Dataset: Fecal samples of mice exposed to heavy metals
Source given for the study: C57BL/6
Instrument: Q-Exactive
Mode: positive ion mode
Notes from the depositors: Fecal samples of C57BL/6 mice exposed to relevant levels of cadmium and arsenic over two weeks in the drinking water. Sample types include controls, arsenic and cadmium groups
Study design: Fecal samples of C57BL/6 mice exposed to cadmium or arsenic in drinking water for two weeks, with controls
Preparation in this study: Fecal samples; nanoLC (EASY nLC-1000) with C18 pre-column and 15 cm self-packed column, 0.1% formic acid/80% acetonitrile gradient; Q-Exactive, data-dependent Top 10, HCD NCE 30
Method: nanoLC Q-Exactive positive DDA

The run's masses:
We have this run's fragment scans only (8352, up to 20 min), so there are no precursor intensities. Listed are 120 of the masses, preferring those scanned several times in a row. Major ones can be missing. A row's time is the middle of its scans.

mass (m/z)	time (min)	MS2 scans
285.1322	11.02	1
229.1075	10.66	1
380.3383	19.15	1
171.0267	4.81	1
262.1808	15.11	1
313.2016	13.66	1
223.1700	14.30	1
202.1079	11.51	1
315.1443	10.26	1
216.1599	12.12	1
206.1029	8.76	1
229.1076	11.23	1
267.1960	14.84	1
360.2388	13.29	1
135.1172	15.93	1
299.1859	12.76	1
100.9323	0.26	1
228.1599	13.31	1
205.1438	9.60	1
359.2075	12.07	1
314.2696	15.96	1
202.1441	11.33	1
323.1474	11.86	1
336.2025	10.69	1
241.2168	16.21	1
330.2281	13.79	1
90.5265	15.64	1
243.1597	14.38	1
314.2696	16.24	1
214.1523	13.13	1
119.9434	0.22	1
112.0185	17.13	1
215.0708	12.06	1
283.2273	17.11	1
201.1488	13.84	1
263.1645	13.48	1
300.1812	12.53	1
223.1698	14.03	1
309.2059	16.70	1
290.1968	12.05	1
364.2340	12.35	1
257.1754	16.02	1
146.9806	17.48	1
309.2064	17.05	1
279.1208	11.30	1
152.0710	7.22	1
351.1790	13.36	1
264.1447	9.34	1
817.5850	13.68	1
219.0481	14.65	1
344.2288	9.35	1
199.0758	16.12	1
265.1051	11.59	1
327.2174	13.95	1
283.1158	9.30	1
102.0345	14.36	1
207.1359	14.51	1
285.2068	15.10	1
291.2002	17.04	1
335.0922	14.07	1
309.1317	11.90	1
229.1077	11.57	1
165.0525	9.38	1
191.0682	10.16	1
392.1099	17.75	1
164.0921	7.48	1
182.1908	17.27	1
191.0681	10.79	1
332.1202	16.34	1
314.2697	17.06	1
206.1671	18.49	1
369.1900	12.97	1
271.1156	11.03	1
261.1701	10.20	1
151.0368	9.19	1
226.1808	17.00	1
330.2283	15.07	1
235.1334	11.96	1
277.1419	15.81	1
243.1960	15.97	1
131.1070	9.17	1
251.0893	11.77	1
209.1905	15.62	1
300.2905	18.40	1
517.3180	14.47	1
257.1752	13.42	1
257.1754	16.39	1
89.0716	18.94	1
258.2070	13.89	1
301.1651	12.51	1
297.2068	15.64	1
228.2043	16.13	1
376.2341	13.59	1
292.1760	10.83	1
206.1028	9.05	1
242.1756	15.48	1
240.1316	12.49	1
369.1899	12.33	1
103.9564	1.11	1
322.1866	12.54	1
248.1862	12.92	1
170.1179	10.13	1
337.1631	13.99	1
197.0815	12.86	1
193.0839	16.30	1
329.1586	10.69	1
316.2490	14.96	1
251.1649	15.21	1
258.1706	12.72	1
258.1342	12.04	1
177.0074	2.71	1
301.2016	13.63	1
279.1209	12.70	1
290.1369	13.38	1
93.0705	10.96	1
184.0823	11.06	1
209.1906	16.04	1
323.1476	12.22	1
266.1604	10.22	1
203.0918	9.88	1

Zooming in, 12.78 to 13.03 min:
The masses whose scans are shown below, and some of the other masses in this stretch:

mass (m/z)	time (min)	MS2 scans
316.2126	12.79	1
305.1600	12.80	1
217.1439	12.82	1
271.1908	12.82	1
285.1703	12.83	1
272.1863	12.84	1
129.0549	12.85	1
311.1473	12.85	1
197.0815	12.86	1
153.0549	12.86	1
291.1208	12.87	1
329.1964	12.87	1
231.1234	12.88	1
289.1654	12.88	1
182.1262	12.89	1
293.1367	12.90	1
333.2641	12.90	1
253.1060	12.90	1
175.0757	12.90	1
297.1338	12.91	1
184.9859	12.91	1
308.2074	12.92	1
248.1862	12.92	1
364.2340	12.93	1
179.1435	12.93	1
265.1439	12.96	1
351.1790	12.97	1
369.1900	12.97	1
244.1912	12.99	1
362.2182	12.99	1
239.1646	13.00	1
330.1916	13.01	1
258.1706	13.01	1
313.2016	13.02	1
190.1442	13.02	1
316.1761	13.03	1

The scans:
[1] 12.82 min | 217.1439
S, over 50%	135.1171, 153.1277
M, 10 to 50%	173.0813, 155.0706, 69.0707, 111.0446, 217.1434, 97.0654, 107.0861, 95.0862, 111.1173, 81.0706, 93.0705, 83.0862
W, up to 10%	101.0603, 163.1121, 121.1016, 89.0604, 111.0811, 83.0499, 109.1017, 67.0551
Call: [M+H]+ of C11H20O4; best candidate, uncertain: Undecanedioic acid, O=C(O)CCCCCCCCCC(=O)O. (p = 0.65).
Peak assignments: 67.0551: C5H7+ (loss of C6H14O4); 69.0707: C5H9+ (loss of C6H12O4); 81.0706: C6H9+ (loss of C5H12O4); 83.0499: C5H7O+ (loss of C6H14O3); 83.0862: C6H11+ (loss of C5H10O4); 89.0604: C4H9O2+ (loss of C7H12O2); 93.0705: C7H9+; 95.0862: C7H11+ (loss of C4H10O4); 97.0654: C6H9O+ (loss of C5H12O3); 101.0603: C5H9O2+ (loss of C6H12O2); 107.0861: C8H11+; 109.1017: C8H13+ (loss of C3H8O4); 111.0446: C6H7O2+; 111.0811: C7H11O+ (loss of C4H10O3); 111.1173: C8H15+ (loss of C3H6O4); 121.1016: C9H13+; 135.1171: C10H15+; 153.1277: C10H17O+ (loss of CH2O2 + H2O); 155.0706: C8H11O3+; 163.1121: C11H15O+ (loss of 3 H2O); 173.0813: C8H13O4+ (loss of C3H8); 217.1434: precursor
Candidates for C11H20O4 [M+H]+, with the chance of each: Undecanedioic acid, O=C(O)CCCCCCCCCC(=O)O: 0.65; none of these: 0.35

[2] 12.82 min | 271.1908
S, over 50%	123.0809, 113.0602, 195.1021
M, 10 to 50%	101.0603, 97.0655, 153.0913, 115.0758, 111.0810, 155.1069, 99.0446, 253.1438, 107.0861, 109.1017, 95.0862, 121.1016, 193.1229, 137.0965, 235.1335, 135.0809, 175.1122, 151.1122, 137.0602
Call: C15H27O4+; most likely C15H26O4 as [M+H]+. No structure assigned. (p = 0.95).
Peak assignments: 95.0862: C7H11+ (loss of C8H16O4); 97.0655: C6H9O+ (loss of C9H18O3); 99.0446: C5H7O2+ (loss of C10H20O2); 101.0603: C5H9O2+ (loss of C10H18O2); 107.0861: C8H11+ (loss of C7H16O4); 109.1017: C8H13+ (loss of C7H14O4); 111.0810: C7H11O+ (loss of C8H16O3); 113.0602: C6H9O2+ (loss of C9H18O2); 115.0758: C6H11O2+ (loss of C9H16O2); 121.1016: C9H13+ (loss of C6H14O4); 135.0809: C9H11O+; 137.0602: C8H9O2+; 137.0965: C9H13O+ (loss of C6H14O3); 151.1122: C10H15O+ (loss of C5H12O3); 153.0913: C9H13O2+ (loss of C6H14O2); 155.1069: C9H15O2+ (loss of C6H12O2); 175.1122: C12H15O+; 193.1229: C12H17O2+

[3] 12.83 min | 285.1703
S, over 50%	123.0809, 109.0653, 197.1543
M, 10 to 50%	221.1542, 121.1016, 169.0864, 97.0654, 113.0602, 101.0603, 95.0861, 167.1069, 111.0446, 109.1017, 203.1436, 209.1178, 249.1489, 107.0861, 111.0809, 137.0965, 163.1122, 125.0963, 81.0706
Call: Composition C15H25O5+; not identified further. (p = 1.00).
Peak assignments: 81.0706: C6H9+; 95.0861: C7H11+ (loss of C8H14O5); 97.0654: C6H9O+ (loss of C9H16O4); 101.0603: C5H9O2+ (loss of C10H16O3); 107.0861: C8H11+ (loss of C7H14O5); 109.0653: C7H9O+ (loss of C8H16O4); 109.1017: C8H13+ (loss of C7H12O5); 111.0446: C6H7O2+ (loss of C9H18O3); 111.0809: C7H11O+ (loss of C8H14O4); 113.0602: C6H9O2+ (loss of C9H16O3); 121.1016: C9H13+ (loss of C6H12O5); 125.0963: C8H13O+ (loss of C7H12O4); 137.0965: C9H13O+ (loss of C6H12O4); 163.1122: C11H15O+ (loss of C4H10O4); 167.1069: C10H15O2+ (loss of C5H10O3); 169.0864: C9H13O3+ (loss of C6H12O2); 197.1543: C12H21O2+ (loss of C3H4O3); 203.1436: C14H19O+; 209.1178: C12H17O3+ (loss of C3H8O2); 221.1542: C14H21O2+ (loss of CH2O2 + H2O); 249.1489: C15H21O3+ (loss of 2 H2O)

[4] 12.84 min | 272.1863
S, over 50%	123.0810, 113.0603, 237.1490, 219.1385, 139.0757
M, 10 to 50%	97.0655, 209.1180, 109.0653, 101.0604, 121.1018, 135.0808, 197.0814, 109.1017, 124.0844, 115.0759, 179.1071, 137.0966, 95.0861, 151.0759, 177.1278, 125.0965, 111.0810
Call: C14H26NO4+; most likely C14H22O4 as [M+NH4]+. No structure assigned. (p = 0.94).
Peak assignments: 95.0861: C7H11+ (loss of C7H15NO4); 97.0655: C6H9O+ (loss of C8H17NO3); 101.0604: C5H9O2+ (loss of C9H17NO2); 109.0653: C7H9O+ (loss of C7H17NO3); 109.1017: C8H13+ (loss of C6H13NO4); 111.0810: C7H11O+ (loss of C7H15NO3); 113.0603: C6H9O2+ (loss of C8H17NO2); 115.0759: C6H11O2+ (loss of C8H15NO2); 121.1018: C9H13+ (loss of C5H13NO4); 125.0965: C8H13O+ (loss of C6H13NO3); 135.0808: C9H11O+; 137.0966: C9H13O+ (loss of C5H13NO3); 139.0757: C8H11O2+ (loss of C6H15NO2); 177.1278: C12H17O+; 179.1071: C11H15O2+; 209.1180: C12H17O3+; 219.1385: C14H19O2+ (loss of 2 H2O + NH3); 237.1490: C14H21O3+ (loss of H2O + NH3)

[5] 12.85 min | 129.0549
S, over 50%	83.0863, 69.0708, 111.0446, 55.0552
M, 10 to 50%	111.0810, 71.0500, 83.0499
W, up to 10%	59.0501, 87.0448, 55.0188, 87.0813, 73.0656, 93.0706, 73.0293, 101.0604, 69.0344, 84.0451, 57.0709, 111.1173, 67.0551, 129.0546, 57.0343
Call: C6H9O3+; most likely C6H8O3 as [M+H]+. No structure assigned. (p = 0.82).
Peak assignments: 55.0188: C3H3O+ (loss of C3H6O2); 55.0552: C4H7+ (loss of C2H2O3); 59.0501: C3H7O+ (loss of C3H2O2); 71.0500: C4H7O+ (loss of C2H2O2); 73.0293: C3H5O2+ (loss of C3H4O); 73.0656: C4H9O+ (loss of C2O2); 83.0499: C5H7O+ (loss of CH2O2); 87.0448: C4H7O2+ (loss of C2H2O); 101.0604: C5H9O2+ (loss of CO); 111.0446: C6H7O2+ (loss of H2O); 129.0546: precursor

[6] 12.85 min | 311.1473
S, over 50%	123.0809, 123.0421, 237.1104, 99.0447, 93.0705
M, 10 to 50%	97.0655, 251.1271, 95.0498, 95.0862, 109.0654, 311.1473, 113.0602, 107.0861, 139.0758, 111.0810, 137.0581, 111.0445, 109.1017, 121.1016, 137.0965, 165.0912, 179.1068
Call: Best ion formula, uncertain: C14H24NaO6+. (p = 0.62).
Peak assignments: 93.0705: C7H9+; 95.0498: C6H7O+; 95.0862: C7H11+; 97.0655: C6H9O+; 99.0447: C5H7O2+; 107.0861: C8H11+; 109.0654: C7H9O+; 109.1017: C8H13+; 111.0445: C6H7O2+; 111.0810: C7H11O+; 113.0602: C6H9O2+ (loss of C8H15NaO4); 121.1016: C9H13+ (loss of C5H11NaO6); 123.0421: C5H8NaO2+ (loss of C9H16O4); 137.0581: C6H10NaO2+ (loss of C8H14O4); 137.0965: C9H13O+ (loss of C5H11NaO5); 139.0758: C8H11O2+ (loss of C6H13NaO4); 165.0912: C10H13O2+; 179.1068: C11H15O2+; 237.1104: C11H18NaO4+ (loss of C3H6O2); 251.1271: C12H20NaO4+ (loss of C2H4O2); 311.1473: precursor

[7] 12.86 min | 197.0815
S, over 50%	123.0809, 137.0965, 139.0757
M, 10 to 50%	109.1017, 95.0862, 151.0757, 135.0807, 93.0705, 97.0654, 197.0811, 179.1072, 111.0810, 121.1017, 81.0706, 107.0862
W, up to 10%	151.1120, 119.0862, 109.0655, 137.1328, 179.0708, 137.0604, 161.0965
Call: Composition C10H13O4+; not identified further. (p = 1.00).
Peak assignments: 81.0706: C6H9+ (loss of C4H4O4); 93.0705: C7H9+ (loss of C3H4O4); 95.0862: C7H11+ (loss of C3H2O4); 97.0654: C6H9O+ (loss of C4H4O3); 107.0862: C8H11+ (loss of C2H2O4); 109.0655: C7H9O+ (loss of C3H4O3); 109.1017: C8H13+ (loss of C2O4); 111.0810: C7H11O+ (loss of C3H2O3); 119.0862: C9H11+ (loss of CH2O4); 135.0807: C9H11O+ (loss of CH2O3); 137.0604: C8H9O2+ (loss of C2H4O2); 139.0757: C8H11O2+ (loss of C2H2O2); 151.0757: C9H11O2+ (loss of CH2O2); 179.0708: C10H11O3+ (loss of H2O); 197.0811: precursor

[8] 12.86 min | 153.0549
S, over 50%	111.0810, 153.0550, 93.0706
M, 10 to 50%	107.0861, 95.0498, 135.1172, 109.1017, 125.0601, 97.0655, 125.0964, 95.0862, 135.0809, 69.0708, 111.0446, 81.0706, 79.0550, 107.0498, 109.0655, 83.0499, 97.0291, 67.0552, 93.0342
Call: Composition C8H9O3+; not identified further. (p = 1.00).
Peak assignments: 67.0552: C5H7+ (loss of C3H2O3); 69.0708: C5H9+ (loss of C3O3); 79.0550: C6H7+ (loss of C2H2O3); 81.0706: C6H9+ (loss of C2O3); 83.0499: C5H7O+ (loss of C3H2O2); 93.0342: C6H5O+ (loss of C2H4O2); 95.0498: C6H7O+ (loss of C2H2O2); 97.0291: C5H5O2+ (loss of C3H4O); 97.0655: C6H9O+ (loss of C2O2); 107.0498: C7H7O+ (loss of CH2O2); 109.0655: C7H9O+ (loss of CO2); 111.0446: C6H7O2+ (loss of C2H2O); 125.0601: C7H9O2+ (loss of CO); 153.0550: precursor

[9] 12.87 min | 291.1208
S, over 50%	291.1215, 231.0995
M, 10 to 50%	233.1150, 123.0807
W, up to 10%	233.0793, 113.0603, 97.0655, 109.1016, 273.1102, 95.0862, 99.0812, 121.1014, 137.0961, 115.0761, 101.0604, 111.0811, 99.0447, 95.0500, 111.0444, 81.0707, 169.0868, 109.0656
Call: C14H20NaO5+; most likely C14H20O5 as [M+Na]+. No structure assigned. (p = 0.94).
Peak assignments: 95.0862: C7H11+ (loss of C7H9NaO5); 97.0655: C6H9O+ (loss of C8H11NaO4); 99.0447: C5H7O2+ (loss of C9H13NaO3); 99.0812: C6H11O+ (loss of C8H9NaO4); 101.0604: C5H9O2+ (loss of C9H11NaO3); 109.1016: C8H13+ (loss of C6H7NaO5); 111.0811: C7H11O+ (loss of C7H9NaO4); 113.0603: C6H9O2+ (loss of C8H11NaO3); 115.0761: C6H11O2+ (loss of C8H9NaO3); 121.1014: C9H13+ (loss of C5H7NaO5); 137.0961: C9H13O+ (loss of C5H7NaO4); 231.0995: C12H16NaO3+ (loss of C2H4O2); 233.0793: C11H14NaO4+ (loss of C3H6O); 273.1102: C14H18NaO4+ (loss of H2O); 291.1215: precursor

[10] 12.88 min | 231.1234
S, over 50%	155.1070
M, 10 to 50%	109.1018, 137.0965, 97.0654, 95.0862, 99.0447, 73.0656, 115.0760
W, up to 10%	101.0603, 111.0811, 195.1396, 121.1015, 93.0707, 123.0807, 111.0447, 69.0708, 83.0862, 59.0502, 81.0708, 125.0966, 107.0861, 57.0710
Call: Best ion formula, uncertain: C11H19O5+. (p = 0.56).
Peak assignments: 57.0710: C4H9+ (loss of C7H10O5); 59.0502: C3H7O+ (loss of C8H12O4); 69.0708: C5H9+ (loss of C6H10O5); 73.0656: C4H9O+ (loss of C7H10O4); 81.0708: C6H9+ (loss of C5H10O5); 83.0862: C6H11+ (loss of C5H8O5); 93.0707: C7H9+ (loss of C4H10O5); 95.0862: C7H11+ (loss of C4H8O5); 97.0654: C6H9O+ (loss of C5H10O4); 99.0447: C5H7O2+ (loss of C6H12O3); 101.0603: C5H9O2+ (loss of C6H10O3); 107.0861: C8H11+ (loss of C3H8O5); 109.1018: C8H13+ (loss of C3H6O5); 111.0447: C6H7O2+ (loss of C5H12O3); 111.0811: C7H11O+ (loss of C4H8O4); 115.0760: C6H11O2+ (loss of C5H8O3); 121.1015: C9H13+ (loss of C2H6O5); 125.0966: C8H13O+ (loss of C3H6O4); 137.0965: C9H13O+ (loss of C2H6O4); 155.1070: C9H15O2+ (loss of C2H4O3)

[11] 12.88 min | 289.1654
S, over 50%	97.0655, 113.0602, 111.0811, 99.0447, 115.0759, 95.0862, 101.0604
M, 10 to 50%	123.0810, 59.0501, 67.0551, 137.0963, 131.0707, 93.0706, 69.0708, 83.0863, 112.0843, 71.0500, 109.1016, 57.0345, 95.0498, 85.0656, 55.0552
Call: C14H25O6+; most likely C14H24O6 as [M+H]+. No structure assigned. (p = 0.82).
Peak assignments: 55.0552: C4H7+; 57.0345: C3H5O+; 59.0501: C3H7O+; 67.0551: C5H7+; 69.0708: C5H9+; 71.0500: C4H7O+; 83.0863: C6H11+; 85.0656: C5H9O+; 93.0706: C7H9+ (loss of C7H16O6); 95.0498: C6H7O+ (loss of C8H18O5); 95.0862: C7H11+ (loss of C7H14O6); 97.0655: C6H9O+ (loss of C8H16O5); 99.0447: C5H7O2+ (loss of C9H18O4); 101.0604: C5H9O2+ (loss of C9H16O4); 109.1016: C8H13+ (loss of C6H12O6); 111.0811: C7H11O+ (loss of C7H14O5); 113.0602: C6H9O2+ (loss of C8H16O4); 115.0759: C6H11O2+ (loss of C8H14O4); 131.0707: C6H11O3+ (loss of C8H14O3); 137.0963: C9H13O+ (loss of C5H12O5)

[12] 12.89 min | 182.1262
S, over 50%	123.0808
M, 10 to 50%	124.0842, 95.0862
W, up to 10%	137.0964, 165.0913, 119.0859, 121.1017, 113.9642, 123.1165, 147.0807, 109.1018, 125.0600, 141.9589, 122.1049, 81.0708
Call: C11H17O2+; most likely C11H16O2 as [M+H]+. No structure assigned. What was isolated is the M+1 isotope of that ion. (p = 0.90)

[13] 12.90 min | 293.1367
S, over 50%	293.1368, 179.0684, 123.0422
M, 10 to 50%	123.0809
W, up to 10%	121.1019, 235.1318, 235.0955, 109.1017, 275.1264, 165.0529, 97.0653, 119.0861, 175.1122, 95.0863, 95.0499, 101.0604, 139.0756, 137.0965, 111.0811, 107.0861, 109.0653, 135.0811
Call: Best ion formula, uncertain: C14H22NaO5+. (p = 0.64).
Peak assignments: 95.0499: C6H7O+ (loss of C8H15NaO4); 95.0863: C7H11+ (loss of C7H11NaO5); 97.0653: C6H9O+ (loss of C8H13NaO4); 101.0604: C5H9O2+ (loss of C9H13NaO3); 107.0861: C8H11+ (loss of C6H11NaO5); 109.0653: C7H9O+ (loss of C7H13NaO4); 109.1017: C8H13+ (loss of C6H9NaO5); 111.0811: C7H11O+ (loss of C7H11NaO4); 119.0861: C9H11+ (loss of C5H11NaO5); 121.1019: C9H13+ (loss of C5H9NaO5); 123.0422: C5H8NaO2+ (loss of C9H14O3); 135.0811: C9H11O+ (loss of C5H11NaO4); 137.0965: C9H13O+ (loss of C5H9NaO4); 139.0756: C8H11O2+ (loss of C6H11NaO3); 165.0529: C7H10NaO3+ (loss of C7H12O2); 175.1122: C12H15O+; 179.0684: C8H12NaO3+ (loss of C6H10O2); 235.0955: C11H16NaO4+ (loss of C3H6O); 235.1318: C12H20NaO3+ (loss of C2H2O2); 275.1264: C14H20NaO4+ (loss of H2O); 293.1368: precursor

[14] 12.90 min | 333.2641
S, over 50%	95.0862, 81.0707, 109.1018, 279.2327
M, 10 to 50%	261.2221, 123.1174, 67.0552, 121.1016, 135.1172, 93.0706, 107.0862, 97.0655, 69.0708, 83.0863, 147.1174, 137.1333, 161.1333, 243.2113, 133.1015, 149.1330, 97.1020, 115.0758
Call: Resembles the [M+H]+ spectrum of FA 18:1;O2 (m/z 315.2530); the precursor differs by +H2O. (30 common, 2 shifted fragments) That gives C18H37O5+. Reads as water added: a hydrated form, or a less dehydrated ion of the same compound. The formula is firmer than the structure.
Peak assignments: 67.0552: C5H7+; 69.0708: C5H9+; 81.0707: C6H9+; 83.0863: C6H11+; 93.0706: C7H9+; 95.0862: C7H11+; 97.0655: C6H9O+; 97.1020: C7H13+; 107.0862: C8H11+; 109.1018: C8H13+; 115.0758: C6H11O2+; 121.1016: C9H13+; 123.1174: C9H15+; 135.1172: C10H15+; 137.1333: C10H17+; 147.1174: C11H15+; 149.1330: C11H17+; 261.2221: C18H29O+; 279.2327: C18H31O2+ (loss of 3 H2O)

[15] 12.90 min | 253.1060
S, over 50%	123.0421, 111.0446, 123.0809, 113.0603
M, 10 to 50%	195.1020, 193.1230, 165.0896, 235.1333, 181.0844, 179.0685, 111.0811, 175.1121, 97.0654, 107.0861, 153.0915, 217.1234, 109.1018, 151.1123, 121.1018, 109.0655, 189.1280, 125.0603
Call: Best ion formula, uncertain: C11H18NaO5+. This ion alone may not settle the call. (p = 0.84).
Peak assignments: 97.0654: C6H9O+ (loss of C5H9NaO4); 107.0861: C8H11+ (loss of C3H7NaO5); 109.0655: C7H9O+ (loss of C4H9NaO4); 109.1018: C8H13+ (loss of C3H5NaO5); 111.0446: C6H7O2+ (loss of C5H11NaO3); 111.0811: C7H11O+ (loss of C4H7NaO4); 113.0603: C6H9O2+ (loss of C5H9NaO3); 121.1018: C9H13+ (loss of C2H5NaO5); 123.0421: C5H8NaO2+ (loss of C6H10O3); 125.0603: C7H9O2+ (loss of C4H9NaO3); 151.1123: C10H15O+ (loss of CH3NaO4); 153.0915: C9H13O2+ (loss of C2H5NaO3); 165.0896: C8H14NaO2+ (loss of C3H4O3); 179.0685: C8H12NaO3+ (loss of C3H6O2); 181.0844: C8H14NaO3+ (loss of C3H4O2); 195.1020: C11H15O3+

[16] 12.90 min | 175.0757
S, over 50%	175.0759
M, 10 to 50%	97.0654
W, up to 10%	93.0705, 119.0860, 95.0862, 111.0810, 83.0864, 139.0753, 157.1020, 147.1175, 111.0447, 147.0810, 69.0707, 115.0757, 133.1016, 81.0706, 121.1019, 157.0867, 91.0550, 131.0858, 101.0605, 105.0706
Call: Composition C11H11O2+; not identified further.

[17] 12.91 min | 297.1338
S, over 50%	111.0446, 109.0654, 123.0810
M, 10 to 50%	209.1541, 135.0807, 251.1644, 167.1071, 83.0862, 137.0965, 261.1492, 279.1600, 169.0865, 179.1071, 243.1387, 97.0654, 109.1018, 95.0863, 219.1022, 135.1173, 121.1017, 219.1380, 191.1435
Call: Best ion formula, uncertain: C15H21O6+. (p = 0.84).
Peak assignments: 83.0862: C6H11+; 95.0863: C7H11+; 97.0654: C6H9O+; 109.0654: C7H9O+ (loss of C8H12O5); 109.1018: C8H13+ (loss of C7H8O6); 111.0446: C6H7O2+ (loss of C9H14O4); 121.1017: C9H13+ (loss of C6H8O6); 135.0807: C9H11O+ (loss of C6H10O5); 135.1173: C10H15+ (loss of C5H6O6); 137.0965: C9H13O+ (loss of C6H8O5); 167.1071: C10H15O2+ (loss of C5H6O4); 169.0865: C9H13O3+ (loss of C6H8O3); 179.1071: C11H15O2+ (loss of C4H6O4); 191.1435: C13H19O+ (loss of C2H2O5); 209.1541: C13H21O2+ (loss of C2O4); 219.1022: C13H15O3+ (loss of C2H6O3)

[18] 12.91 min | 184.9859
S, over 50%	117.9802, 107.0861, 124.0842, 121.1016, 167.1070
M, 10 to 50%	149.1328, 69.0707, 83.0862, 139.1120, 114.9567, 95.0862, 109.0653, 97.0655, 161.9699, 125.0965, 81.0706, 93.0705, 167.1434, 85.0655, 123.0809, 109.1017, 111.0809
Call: Not annotated.

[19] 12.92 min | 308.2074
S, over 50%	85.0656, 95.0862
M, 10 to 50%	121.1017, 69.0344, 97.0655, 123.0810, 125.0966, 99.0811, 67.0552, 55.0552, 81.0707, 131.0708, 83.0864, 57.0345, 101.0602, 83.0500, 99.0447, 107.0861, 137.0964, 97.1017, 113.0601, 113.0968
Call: C14H30NO6+; most likely C14H26O6 as [M+NH4]+. No structure assigned. (p = 0.98).
Peak assignments: 55.0552: C4H7+; 57.0345: C3H5O+; 67.0552: C5H7+; 69.0344: C4H5O+; 81.0707: C6H9+; 83.0500: C5H7O+; 83.0864: C6H11+; 85.0656: C5H9O+; 95.0862: C7H11+; 97.0655: C6H9O+; 97.1017: C7H13+; 99.0447: C5H7O2+; 99.0811: C6H11O+; 101.0602: C5H9O2+; 107.0861: C8H11+; 113.0601: C6H9O2+; 113.0968: C7H13O+ (loss of C7H17NO5); 121.1017: C9H13+; 125.0966: C8H13O+; 131.0708: C6H11O3+ (loss of C8H19NO3); 137.0964: C9H13O+

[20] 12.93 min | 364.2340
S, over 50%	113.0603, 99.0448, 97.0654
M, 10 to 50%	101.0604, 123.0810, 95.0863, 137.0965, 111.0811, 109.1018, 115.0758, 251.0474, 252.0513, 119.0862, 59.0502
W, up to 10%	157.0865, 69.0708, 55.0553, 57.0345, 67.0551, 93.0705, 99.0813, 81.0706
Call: C17H34NO7+; most likely C17H30O7 as [M+NH4]+. No structure assigned. (p = 0.96).
Peak assignments: 55.0553: C4H7+; 57.0345: C3H5O+; 59.0502: C3H7O+; 67.0551: C5H7+; 69.0708: C5H9+; 81.0706: C6H9+; 93.0705: C7H9+; 95.0863: C7H11+; 97.0654: C6H9O+; 99.0448: C5H7O2+; 99.0813: C6H11O+; 101.0604: C5H9O2+; 109.1018: C8H13+; 111.0811: C7H11O+; 113.0603: C6H9O2+; 115.0758: C6H11O2+; 119.0862: C9H11+; 137.0965: C9H13O+; 157.0865: C8H13O3+

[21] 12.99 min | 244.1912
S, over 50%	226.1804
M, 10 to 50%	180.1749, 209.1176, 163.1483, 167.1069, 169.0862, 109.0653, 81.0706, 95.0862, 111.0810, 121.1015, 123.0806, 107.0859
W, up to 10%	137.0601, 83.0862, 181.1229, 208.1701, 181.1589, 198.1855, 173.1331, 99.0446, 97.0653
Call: C13H26NO3+; most likely C13H25NO3 as [M+H]+. No structure assigned. (p = 0.93). Likely class: Fatty Acyls.
Peak assignments: 81.0706: C6H9+ (loss of C7H17NO3); 83.0862: C6H11+ (loss of C7H15NO3); 95.0862: C7H11+ (loss of C6H15NO3); 97.0653: C6H9O+ (loss of C7H17NO2); 99.0446: C5H7O2+ (loss of C8H19NO); 107.0859: C8H11+; 109.0653: C7H9O+; 111.0810: C7H11O+ (loss of C6H15NO2); 121.1015: C9H13+; 163.1483: C12H19+; 167.1069: C10H15O2+; 173.1331: C13H17+; 180.1749: C12H22N+ (loss of CH2O2 + H2O); 181.1229: C11H17O2+; 181.1589: C12H21O+ (loss of CH5NO2); 198.1855: C12H24NO+ (loss of CH2O2); 208.1701: C13H22NO+ (loss of 2 H2O); 226.1804: C13H24NO2+ (loss of H2O)
Candidates for C13H25NO3 [M+H]+, with the chance of each: 13-amino-13-oxotridecanoic acid, NC(=O)CCCCCCCCCCCC(=O)O (in silico): 0.21; none of these: 0.79

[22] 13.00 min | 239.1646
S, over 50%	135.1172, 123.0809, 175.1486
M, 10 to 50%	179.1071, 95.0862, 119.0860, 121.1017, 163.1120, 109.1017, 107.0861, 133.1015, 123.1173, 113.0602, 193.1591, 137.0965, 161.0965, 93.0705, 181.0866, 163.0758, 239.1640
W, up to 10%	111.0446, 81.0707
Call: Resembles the [M+H]+ spectrum of Walleminone (C=C1CC(O)C(O)C(C)C(=O)CC2C1CC2(C)C, m/z 253.1798); the precursor differs by -CH2. (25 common, 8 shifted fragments) Ion C14H23O3+, neutral C14H22O3. Reads as one CH2 fewer (demethylated form or lower homolog). The formula is firmer than the structure.
Peak assignments: 81.0707: C6H9+ (loss of C8H14O3); 93.0705: C7H9+ (loss of C7H14O3); 95.0862: C7H11+ (loss of C7H12O3); 107.0861: C8H11+ (loss of C6H12O3); 109.1017: C8H13+ (loss of C6H10O3); 111.0446: C6H7O2+ (loss of C8H16O); 119.0860: C9H11+ (loss of C5H12O3); 121.1017: C9H13+ (loss of C5H10O3); 123.1173: C9H15+ (loss of C5H8O3); 133.1015: C10H13+ (loss of C4H10O3); 135.1172: C10H15+ (loss of C4H8O3); 137.0965: C9H13O+ (loss of C5H10O2); 161.0965: C11H13O+; 163.1120: C11H15O+ (loss of C3H8O2); 175.1486: C13H19+ (loss of CH2O2 + H2O); 179.1071: C11H15O2+ (loss of C3H8O); 239.1640: precursor

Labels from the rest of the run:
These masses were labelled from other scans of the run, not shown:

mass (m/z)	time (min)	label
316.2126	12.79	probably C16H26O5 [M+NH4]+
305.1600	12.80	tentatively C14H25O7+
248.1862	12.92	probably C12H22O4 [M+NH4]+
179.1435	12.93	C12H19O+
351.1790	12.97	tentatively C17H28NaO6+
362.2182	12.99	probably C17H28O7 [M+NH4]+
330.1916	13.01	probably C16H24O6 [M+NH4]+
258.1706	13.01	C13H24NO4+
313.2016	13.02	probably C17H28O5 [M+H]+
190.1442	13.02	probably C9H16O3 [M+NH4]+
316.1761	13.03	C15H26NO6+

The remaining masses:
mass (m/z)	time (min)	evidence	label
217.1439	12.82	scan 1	tentatively Undecanedioic acid, C11H20O4 [M+H]+
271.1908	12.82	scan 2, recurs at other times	probably C15H26O4 [M+H]+ (perhaps background, or a peak's tail)
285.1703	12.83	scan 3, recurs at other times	C15H25O5+ (perhaps background, or a peak's tail)
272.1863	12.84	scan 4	probably C14H22O4 [M+NH4]+
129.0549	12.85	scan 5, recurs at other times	probably C6H8O3 [M+H]+ (perhaps background, or a peak's tail)
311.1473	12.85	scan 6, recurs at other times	tentatively C14H24NaO6+ (perhaps background, or a peak's tail)
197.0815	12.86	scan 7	C10H13O4+
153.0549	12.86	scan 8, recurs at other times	C8H9O3+ (perhaps background, or a peak's tail)
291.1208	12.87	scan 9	probably C14H20O5 [M+Na]+
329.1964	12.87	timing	probably [M+H-H2O]+ of the molecule that gives 364.2340 (C17H30O7)
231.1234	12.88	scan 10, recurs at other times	tentatively C11H19O5+ (perhaps background, or a peak's tail)
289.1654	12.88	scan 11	probably C14H24O6 [M+H]+
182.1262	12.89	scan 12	perhaps an isotope peak of C11H17O2+
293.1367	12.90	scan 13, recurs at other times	tentatively C14H22NaO5+ (perhaps background, or a peak's tail)
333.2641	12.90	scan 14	C18H37O5+
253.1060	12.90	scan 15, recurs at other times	tentatively C11H18NaO5+ (perhaps background, or a peak's tail)
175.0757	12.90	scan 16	probably C11H11O2+
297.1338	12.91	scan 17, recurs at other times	tentatively C15H21O6+ (perhaps background, or a peak's tail)
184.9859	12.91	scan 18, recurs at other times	no label (perhaps background, or a peak's tail)
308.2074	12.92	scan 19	probably C14H26O6 [M+NH4]+
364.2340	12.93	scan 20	probably C17H30O7 [M+NH4]+
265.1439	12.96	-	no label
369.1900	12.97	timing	probably [M+Na]+ of the molecule that gives 364.2340 (C17H30O7)
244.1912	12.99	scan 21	probably C13H25NO3 [M+H]+
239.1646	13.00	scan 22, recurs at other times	probably C14H22O3 [M+H]+ (perhaps background, or a peak's tail)

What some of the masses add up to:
- At 12.93 min, 3 masses probably come from one molecule, C17H30O7: 364.2340 [M+NH4]+, 369.1900 [M+Na]+ and 329.1964 [M+H-H2O]+.